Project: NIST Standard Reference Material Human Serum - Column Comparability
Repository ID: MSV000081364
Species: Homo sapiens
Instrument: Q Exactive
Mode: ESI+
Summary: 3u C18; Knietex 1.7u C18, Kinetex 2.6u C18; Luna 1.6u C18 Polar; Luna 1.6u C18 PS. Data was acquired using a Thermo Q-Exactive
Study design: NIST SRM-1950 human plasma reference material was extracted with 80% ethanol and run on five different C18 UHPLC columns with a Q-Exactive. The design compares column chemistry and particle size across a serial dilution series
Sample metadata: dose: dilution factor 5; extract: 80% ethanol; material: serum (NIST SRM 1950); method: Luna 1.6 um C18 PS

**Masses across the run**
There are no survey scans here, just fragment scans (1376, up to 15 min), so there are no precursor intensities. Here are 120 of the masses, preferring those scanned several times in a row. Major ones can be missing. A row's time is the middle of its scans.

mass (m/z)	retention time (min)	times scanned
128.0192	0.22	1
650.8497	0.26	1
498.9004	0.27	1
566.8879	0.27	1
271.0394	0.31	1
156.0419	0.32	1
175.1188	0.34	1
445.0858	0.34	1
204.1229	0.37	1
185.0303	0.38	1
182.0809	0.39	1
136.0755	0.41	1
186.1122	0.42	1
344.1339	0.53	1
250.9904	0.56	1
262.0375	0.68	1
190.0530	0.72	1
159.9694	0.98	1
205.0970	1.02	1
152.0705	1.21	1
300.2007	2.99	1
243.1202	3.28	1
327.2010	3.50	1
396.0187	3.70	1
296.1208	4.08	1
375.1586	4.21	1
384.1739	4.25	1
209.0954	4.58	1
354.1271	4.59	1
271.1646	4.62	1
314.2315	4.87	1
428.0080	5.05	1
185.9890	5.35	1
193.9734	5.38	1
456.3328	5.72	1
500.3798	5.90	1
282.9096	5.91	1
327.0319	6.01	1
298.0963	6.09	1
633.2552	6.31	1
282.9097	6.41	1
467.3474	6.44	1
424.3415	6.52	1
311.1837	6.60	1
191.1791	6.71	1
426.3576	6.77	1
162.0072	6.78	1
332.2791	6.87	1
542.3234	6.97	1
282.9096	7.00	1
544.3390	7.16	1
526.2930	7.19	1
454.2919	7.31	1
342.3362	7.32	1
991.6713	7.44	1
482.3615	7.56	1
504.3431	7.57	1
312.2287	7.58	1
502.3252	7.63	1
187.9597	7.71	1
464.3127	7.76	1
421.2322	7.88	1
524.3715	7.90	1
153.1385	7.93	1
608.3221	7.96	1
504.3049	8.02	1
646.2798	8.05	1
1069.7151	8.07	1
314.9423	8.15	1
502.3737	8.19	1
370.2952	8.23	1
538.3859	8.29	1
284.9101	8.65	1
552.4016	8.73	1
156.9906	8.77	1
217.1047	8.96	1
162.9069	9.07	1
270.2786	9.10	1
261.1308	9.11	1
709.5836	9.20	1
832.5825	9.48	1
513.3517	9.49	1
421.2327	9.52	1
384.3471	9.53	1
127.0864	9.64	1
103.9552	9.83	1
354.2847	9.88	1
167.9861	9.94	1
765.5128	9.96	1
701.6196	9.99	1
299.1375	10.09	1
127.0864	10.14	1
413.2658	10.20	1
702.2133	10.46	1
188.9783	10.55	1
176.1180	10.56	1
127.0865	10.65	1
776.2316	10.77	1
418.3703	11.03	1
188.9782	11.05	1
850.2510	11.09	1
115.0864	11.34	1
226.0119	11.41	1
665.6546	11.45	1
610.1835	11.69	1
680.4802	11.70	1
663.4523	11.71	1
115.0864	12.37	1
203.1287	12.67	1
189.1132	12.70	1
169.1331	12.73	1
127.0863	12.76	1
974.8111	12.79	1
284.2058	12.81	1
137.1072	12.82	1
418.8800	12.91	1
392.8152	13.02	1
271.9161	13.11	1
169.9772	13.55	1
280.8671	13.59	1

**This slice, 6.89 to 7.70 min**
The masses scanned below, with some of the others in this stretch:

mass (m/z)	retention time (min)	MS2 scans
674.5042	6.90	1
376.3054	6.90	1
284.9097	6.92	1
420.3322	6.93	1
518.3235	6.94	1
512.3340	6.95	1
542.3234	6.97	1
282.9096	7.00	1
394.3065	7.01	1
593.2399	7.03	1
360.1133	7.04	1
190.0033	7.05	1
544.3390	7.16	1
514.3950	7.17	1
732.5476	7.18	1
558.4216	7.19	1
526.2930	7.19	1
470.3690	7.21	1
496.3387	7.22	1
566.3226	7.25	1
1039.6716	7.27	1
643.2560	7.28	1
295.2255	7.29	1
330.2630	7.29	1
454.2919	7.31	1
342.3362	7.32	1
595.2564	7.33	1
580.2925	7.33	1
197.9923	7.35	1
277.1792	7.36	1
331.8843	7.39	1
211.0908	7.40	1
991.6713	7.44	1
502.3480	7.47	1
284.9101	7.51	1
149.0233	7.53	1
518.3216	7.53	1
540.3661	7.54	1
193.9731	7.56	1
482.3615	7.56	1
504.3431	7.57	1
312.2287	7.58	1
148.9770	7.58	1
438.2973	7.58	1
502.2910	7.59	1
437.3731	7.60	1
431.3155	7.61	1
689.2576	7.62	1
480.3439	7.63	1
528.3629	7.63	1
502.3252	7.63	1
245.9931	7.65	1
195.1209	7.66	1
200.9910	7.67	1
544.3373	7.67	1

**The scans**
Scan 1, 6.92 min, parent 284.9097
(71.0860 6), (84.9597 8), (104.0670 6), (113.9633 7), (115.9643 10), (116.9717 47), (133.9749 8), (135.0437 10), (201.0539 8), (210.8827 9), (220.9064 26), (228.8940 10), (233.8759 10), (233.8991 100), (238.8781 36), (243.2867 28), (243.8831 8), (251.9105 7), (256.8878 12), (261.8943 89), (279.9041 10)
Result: Likely inorganic or metal-containing ion. Confidence 0.80.

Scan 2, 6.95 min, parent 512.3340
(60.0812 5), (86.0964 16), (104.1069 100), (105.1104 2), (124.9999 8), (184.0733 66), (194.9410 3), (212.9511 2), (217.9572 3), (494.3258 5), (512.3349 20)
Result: Tentatively the lipid LPC 16:0;O (C24H50NO8P, [M+H]+). Confidence 0.99.
Annotated peaks:
- 60.0812: C3H10N+
- 86.0964: C5H12N+
- 104.1069: C5H14NO+
- 124.9999: C2H6O4P+
- 184.0733: C5H15NO4P+
- 494.3258: C24H49NO7P+ (loss of H2O)
- 512.3349: C24H51NO8P+ (precursor)

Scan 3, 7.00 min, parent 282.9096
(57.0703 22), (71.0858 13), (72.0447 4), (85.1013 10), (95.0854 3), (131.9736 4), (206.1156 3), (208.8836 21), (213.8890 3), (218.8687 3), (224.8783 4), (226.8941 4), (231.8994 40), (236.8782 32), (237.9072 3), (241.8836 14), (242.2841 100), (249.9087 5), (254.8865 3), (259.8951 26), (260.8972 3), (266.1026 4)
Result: No confident formula. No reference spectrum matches.

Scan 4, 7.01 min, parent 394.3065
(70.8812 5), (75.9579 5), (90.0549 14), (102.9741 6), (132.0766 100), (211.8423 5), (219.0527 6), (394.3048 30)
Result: Ion formula probably C22H40N3O3+. Confidence 0.72.
Annotated peaks:
- 90.0549: C3H8NO2+
- 132.0766: C4H10N3O2+
- 394.3048: C22H40N3O3+ (precursor)

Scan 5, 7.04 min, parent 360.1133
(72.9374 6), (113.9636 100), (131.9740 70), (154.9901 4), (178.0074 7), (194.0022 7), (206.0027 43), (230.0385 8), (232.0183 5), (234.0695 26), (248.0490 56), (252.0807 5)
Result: Probably not a sample metabolite as such: iron adduct ion, FeC17H24N2O3+. Confidence 0.73.

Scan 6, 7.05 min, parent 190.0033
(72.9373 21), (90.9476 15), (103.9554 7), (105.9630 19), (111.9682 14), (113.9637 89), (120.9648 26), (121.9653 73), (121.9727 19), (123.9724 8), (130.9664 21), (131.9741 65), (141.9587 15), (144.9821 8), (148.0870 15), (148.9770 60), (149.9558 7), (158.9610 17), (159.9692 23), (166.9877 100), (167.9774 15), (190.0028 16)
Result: Likely inorganic or metal-containing ion. Confidence 0.80.

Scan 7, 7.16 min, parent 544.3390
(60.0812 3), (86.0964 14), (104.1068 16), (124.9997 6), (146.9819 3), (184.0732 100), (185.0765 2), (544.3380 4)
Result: Tentatively the lipid LPC 20:4 (C28H50NO7P, [M+H]+). Confidence 0.61.
Annotated peaks:
- 86.0964: C5H12N+
- 104.1068: C5H14NO+
- 124.9997: C2H6O4P+
- 184.0732: C5H15NO4P+
- 544.3380: C28H51NO7P+ (precursor)

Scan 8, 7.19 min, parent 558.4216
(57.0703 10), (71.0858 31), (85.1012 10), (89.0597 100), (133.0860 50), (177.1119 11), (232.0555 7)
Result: [M+NH4]+ of C27H56O10; best candidate, uncertain: CCCCCCCCCOCCOCCOCCOCCOCCOCCOCCOCCOCCO. Confidence 0.54. Class: Organooxygen compounds.
Annotated peaks:
- 57.0703: C4H9+
- 71.0858: C5H11+
- 85.1012: C6H13+
- 89.0597: C4H9O2+
- 133.0860: C6H13O3+
- 177.1119: C8H17O4+
Ranked candidates for C27H56O10 [M+NH4]+:
- 0.54 CCCCCCCCCOCCOCCOCCOCCOCCOCCOCCOCCOCCO
- 0.46 none of these

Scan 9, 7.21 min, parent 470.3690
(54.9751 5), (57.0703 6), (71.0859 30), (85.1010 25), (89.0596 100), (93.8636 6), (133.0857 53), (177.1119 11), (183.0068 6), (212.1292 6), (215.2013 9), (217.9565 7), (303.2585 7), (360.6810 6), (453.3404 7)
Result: Tentatively CCCCCCCCCOCCOCCOCCOCCOCCOCCOCCO or a related isomer (C23H48O8, [M+NH4]+). Confidence 0.52. Class: Organooxygen compounds.
Annotated peaks:
- 57.0703: C4H9+
- 71.0859: C5H11+
- 85.1010: C6H13+
- 89.0596: C4H9O2+
- 133.0857: C6H13O3+
- 177.1119: C8H17O4+
- 215.2013: C13H27O2+
- 453.3404: C23H49O8+ (loss of NH3)
Ranked candidates for C23H48O8 [M+NH4]+:
- 0.41 CCCCCCCCCOCCOCCOCCOCCOCCOCCOCCO
- 0.03 CCC(C)CCCCCOCCOCCOCCOCCOCCOCCOCCO (in silico)
- 0.03 CC(C)CCCCCCOCCOCCOCCOCCOCCOCCOCCO (in silico)
- 0.53 none of these

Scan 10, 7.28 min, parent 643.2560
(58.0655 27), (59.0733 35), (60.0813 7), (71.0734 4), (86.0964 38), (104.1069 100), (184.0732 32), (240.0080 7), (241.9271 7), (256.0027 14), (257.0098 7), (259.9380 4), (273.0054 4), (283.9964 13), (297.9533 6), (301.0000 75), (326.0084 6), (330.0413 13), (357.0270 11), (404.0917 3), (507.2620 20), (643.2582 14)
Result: No confident formula. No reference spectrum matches.

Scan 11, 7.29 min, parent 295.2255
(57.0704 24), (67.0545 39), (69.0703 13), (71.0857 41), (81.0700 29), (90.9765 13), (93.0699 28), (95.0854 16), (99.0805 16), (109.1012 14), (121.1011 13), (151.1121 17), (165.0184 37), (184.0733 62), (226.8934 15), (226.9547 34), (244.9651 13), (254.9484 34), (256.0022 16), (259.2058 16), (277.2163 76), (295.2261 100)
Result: No confident formula. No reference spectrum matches.

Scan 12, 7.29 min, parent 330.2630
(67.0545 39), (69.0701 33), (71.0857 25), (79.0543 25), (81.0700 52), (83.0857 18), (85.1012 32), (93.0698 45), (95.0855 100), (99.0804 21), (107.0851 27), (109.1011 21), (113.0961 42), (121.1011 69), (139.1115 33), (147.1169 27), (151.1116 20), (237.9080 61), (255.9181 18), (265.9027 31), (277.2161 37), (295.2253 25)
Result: Tentatively CCCCCC1OC1CC1OC1CCCCCCCC(=O)O or a related isomer (C18H32O4, [M+NH4]+). Confidence 0.52.
Annotated peaks:
- 67.0545: C5H7+
- 69.0701: C5H9+
- 71.0857: C5H11+
- 79.0543: C6H7+
- 81.0700: C6H9+
- 83.0857: C6H11+
- 85.1012: C6H13+
- 93.0698: C7H9+
- 95.0855: C7H11+
- 99.0804: C6H11O+
- 107.0851: C8H11+
- 109.1011: C8H13+
- 113.0961: C7H13O+
- 121.1011: C9H13+
- 139.1115: C9H15O+ (loss of C9H21NO3)
- 147.1169: C11H15+
- 151.1116: C10H15O+
- 277.2161: C18H29O2+ (loss of 2 H2O + NH3)
- 295.2253: C18H31O3+ (loss of H2O + NH3)
Ranked candidates for C18H32O4 [M+NH4]+:
- 0.41 CCCCCC1OC1CC1OC1CCCCCCCC(=O)O
- 0.59 none of these

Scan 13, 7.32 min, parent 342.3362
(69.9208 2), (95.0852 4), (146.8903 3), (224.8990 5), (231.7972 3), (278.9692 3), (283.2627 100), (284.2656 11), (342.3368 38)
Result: [M]+ of C21H44NO2; probably hexadecanoylcholine, CCCCCCCCCCCCCCCC(=O)OCC[N+](C)(C)C or a near isomer. Confidence 0.72. Class: Organonitrogen compounds.
Annotated peaks:
- 283.2627: C18H35O2+ (loss of C3H9N)
- 342.3368: C21H44NO2+ (precursor)

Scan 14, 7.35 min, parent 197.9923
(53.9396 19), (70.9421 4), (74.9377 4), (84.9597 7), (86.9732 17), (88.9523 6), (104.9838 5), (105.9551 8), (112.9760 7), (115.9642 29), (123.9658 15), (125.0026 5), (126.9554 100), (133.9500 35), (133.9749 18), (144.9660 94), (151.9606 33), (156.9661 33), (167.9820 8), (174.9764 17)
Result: Likely inorganic or metal-containing ion. Confidence 0.80.

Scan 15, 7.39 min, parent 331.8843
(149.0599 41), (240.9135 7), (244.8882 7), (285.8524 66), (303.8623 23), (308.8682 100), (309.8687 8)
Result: Likely inorganic or metal-containing ion. Confidence 0.80.

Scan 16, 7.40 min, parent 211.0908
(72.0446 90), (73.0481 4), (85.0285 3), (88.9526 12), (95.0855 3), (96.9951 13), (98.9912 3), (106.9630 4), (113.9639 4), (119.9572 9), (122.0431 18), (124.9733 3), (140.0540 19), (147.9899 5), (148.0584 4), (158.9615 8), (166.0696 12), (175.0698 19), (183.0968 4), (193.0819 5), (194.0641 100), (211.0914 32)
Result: Losses from the precursor: NH3 to 194.0641, 2 H2O to 175.0698, CH3NO to 166.0696. No confident formula. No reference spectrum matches.

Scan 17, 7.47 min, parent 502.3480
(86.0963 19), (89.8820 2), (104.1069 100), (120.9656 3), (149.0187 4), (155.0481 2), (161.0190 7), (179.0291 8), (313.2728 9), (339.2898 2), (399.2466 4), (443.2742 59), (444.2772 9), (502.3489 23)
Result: Losses from the precursor: C3H9N to 443.2742. No confident formula. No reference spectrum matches.

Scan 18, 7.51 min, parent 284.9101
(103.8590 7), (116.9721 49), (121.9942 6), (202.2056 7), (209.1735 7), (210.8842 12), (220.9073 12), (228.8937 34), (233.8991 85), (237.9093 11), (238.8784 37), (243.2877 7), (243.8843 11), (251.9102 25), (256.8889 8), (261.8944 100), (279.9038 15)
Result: Likely inorganic or metal-containing ion. Confidence 0.80.

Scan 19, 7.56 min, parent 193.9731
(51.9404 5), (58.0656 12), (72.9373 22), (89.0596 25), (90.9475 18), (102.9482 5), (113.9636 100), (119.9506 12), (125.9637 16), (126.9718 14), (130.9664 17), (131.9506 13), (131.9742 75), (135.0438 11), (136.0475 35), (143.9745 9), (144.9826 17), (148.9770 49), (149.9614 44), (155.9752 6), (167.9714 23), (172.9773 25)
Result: Likely inorganic or metal-containing ion. Confidence 0.80.

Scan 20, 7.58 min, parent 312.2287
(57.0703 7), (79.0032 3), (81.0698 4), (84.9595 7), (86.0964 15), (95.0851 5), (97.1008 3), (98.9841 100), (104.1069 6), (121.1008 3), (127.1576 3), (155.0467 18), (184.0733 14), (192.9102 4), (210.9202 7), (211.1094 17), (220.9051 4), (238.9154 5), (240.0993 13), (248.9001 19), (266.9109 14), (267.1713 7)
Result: Ion formula probably C14H35NO4P+. Confidence 0.71. Class: Organic phosphoric acids and derivatives. A better scan would help confirm this.
Annotated peaks:
- 57.0703: C4H9+
- 95.0851: C7H11+
- 98.9841: H4O4P+
- 155.0467: C4H12O4P+ (loss of C10H23N)
- 184.0733: C5H15NO4P+ (loss of C9H20)
- 211.1094: C8H20O4P+ (loss of C6H15N)
- 267.1713: C12H28O4P+ (loss of C2H7N)

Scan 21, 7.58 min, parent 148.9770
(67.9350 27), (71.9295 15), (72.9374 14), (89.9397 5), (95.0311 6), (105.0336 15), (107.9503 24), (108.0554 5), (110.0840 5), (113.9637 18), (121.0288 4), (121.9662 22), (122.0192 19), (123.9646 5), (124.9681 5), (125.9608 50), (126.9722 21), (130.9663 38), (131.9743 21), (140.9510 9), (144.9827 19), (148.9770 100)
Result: Likely inorganic or metal-containing ion. Confidence 0.80.

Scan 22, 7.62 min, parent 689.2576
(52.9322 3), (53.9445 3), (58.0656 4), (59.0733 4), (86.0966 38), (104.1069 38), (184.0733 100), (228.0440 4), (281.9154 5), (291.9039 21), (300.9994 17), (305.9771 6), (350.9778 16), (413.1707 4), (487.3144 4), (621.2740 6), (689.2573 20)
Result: No confident formula. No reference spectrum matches.

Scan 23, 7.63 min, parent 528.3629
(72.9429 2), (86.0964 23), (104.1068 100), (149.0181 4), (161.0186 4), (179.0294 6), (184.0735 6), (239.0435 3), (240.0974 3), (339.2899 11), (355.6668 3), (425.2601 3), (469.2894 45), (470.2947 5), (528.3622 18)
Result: Losses from the precursor: C3H9N to 469.2894. No confident formula. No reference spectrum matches.

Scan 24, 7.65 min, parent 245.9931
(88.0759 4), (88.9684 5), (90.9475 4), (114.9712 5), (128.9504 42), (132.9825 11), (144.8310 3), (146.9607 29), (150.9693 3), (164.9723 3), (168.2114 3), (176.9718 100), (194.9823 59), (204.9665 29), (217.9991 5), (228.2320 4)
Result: Likely inorganic or metal-containing ion. Confidence 0.80.

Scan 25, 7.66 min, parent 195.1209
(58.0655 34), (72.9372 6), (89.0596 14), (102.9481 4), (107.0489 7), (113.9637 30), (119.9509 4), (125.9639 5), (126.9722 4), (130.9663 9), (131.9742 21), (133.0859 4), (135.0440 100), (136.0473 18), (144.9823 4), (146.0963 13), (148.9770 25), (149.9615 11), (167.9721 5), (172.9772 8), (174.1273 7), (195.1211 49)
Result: [M]+ of C11H16NO2; best candidate, uncertain: (4-carboxyphenyl)methyl-trimethylazanium, C[N+](C)(C)Cc1ccc(C(=O)O)cc1. The selected precursor is its M+1 isotope peak. Confidence 0.53.

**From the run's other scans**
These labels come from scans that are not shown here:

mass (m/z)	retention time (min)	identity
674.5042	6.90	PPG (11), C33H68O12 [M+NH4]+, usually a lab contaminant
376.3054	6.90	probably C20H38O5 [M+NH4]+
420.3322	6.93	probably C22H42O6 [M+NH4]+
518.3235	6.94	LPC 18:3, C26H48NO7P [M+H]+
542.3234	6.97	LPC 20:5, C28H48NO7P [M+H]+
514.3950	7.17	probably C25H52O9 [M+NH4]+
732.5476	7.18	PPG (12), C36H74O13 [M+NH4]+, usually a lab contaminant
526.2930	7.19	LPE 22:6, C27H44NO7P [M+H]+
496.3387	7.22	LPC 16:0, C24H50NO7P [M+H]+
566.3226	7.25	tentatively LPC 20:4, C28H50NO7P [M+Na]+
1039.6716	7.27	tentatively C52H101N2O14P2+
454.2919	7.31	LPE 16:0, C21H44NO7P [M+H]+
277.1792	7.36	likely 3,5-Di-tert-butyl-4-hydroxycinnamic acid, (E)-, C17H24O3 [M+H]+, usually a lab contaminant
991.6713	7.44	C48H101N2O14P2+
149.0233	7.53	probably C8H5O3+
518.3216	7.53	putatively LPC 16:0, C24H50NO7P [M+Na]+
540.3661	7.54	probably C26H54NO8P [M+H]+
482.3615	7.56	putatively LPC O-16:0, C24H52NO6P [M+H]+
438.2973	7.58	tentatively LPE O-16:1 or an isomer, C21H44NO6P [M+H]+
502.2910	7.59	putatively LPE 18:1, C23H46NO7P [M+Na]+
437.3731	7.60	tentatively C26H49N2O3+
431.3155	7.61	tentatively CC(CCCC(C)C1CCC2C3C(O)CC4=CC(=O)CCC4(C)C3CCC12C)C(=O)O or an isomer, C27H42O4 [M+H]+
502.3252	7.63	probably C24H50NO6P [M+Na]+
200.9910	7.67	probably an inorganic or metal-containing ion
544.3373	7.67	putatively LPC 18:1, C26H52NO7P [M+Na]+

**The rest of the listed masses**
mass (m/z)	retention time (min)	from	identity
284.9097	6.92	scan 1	probably an inorganic or metal-containing ion
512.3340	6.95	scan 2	tentatively LPC 16:0;O, C24H50NO8P [M+H]+
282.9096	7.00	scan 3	unassigned
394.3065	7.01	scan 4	tentatively C22H40N3O3+
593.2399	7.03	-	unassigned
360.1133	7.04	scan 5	probably an iron adduct ion
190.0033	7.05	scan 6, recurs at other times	probably an inorganic or metal-containing ion (perhaps background, or a peak's tail)
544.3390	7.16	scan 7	tentatively LPC 20:4, C28H50NO7P [M+H]+
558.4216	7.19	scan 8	tentatively CCCCCCCCCOCCOCCOCCOCCOCCOCCOCCOCCOCCO, C27H56O10 [M+NH4]+, usually a lab contaminant
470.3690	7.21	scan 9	tentatively CCCCCCCCCOCCOCCOCCOCCOCCOCCOCCO or an isomer, C23H48O8 [M+NH4]+, usually a lab contaminant
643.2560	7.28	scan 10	unassigned
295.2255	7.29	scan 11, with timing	probably [M+H-H2O]+ of the molecule that gives 330.2630 (tentatively CCCCCC1OC1CC1OC1CCCCCCCC(=O)O or an isomer)
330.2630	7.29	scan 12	tentatively CCCCCC1OC1CC1OC1CCCCCCCC(=O)O or an isomer, C18H32O4 [M+NH4]+
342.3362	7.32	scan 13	likely hexadecanoylcholine or an isomer, C21H44NO2 [M]+
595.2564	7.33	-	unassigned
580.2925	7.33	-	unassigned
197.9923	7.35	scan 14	probably an inorganic or metal-containing ion
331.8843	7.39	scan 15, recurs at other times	probably an inorganic or metal-containing ion (perhaps background, or a peak's tail)
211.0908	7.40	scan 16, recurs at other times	unassigned (perhaps background, or a peak's tail)
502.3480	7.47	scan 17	unassigned
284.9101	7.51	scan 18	probably an inorganic or metal-containing ion
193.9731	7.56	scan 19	probably an inorganic or metal-containing ion
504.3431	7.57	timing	probably [M+Na]+ of the molecule that gives 482.3615 (putatively LPC O-16:0)
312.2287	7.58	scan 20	tentatively C14H35NO4P+
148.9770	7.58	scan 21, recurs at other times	probably an inorganic or metal-containing ion (perhaps background, or a peak's tail)
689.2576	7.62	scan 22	unassigned
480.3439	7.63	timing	probably [M+H]+ of the molecule that gives 502.3252 (C24H50NO6P)
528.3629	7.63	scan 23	unassigned
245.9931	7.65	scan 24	probably an inorganic or metal-containing ion
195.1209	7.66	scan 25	perhaps an isotope peak of C11H16NO2+

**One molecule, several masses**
- At 7.29 min, 2 masses probably come from one molecule, tentatively CCCCCC1OC1CC1OC1CCCCCCCC(=O)O or an isomer (C18H32O4): 330.2630 [M+NH4]+ and 295.2255 [M+H-H2O]+.
- At 7.56 min, 2 masses probably come from one molecule, putatively LPC O-16:0 (C24H52NO6P): 482.3615 [M+H]+ and 504.3431 [M+Na]+.
- At 7.63 min, 2 masses probably come from one molecule, C24H50NO6P: 502.3252 [M+Na]+ and 480.3439 [M+H]+.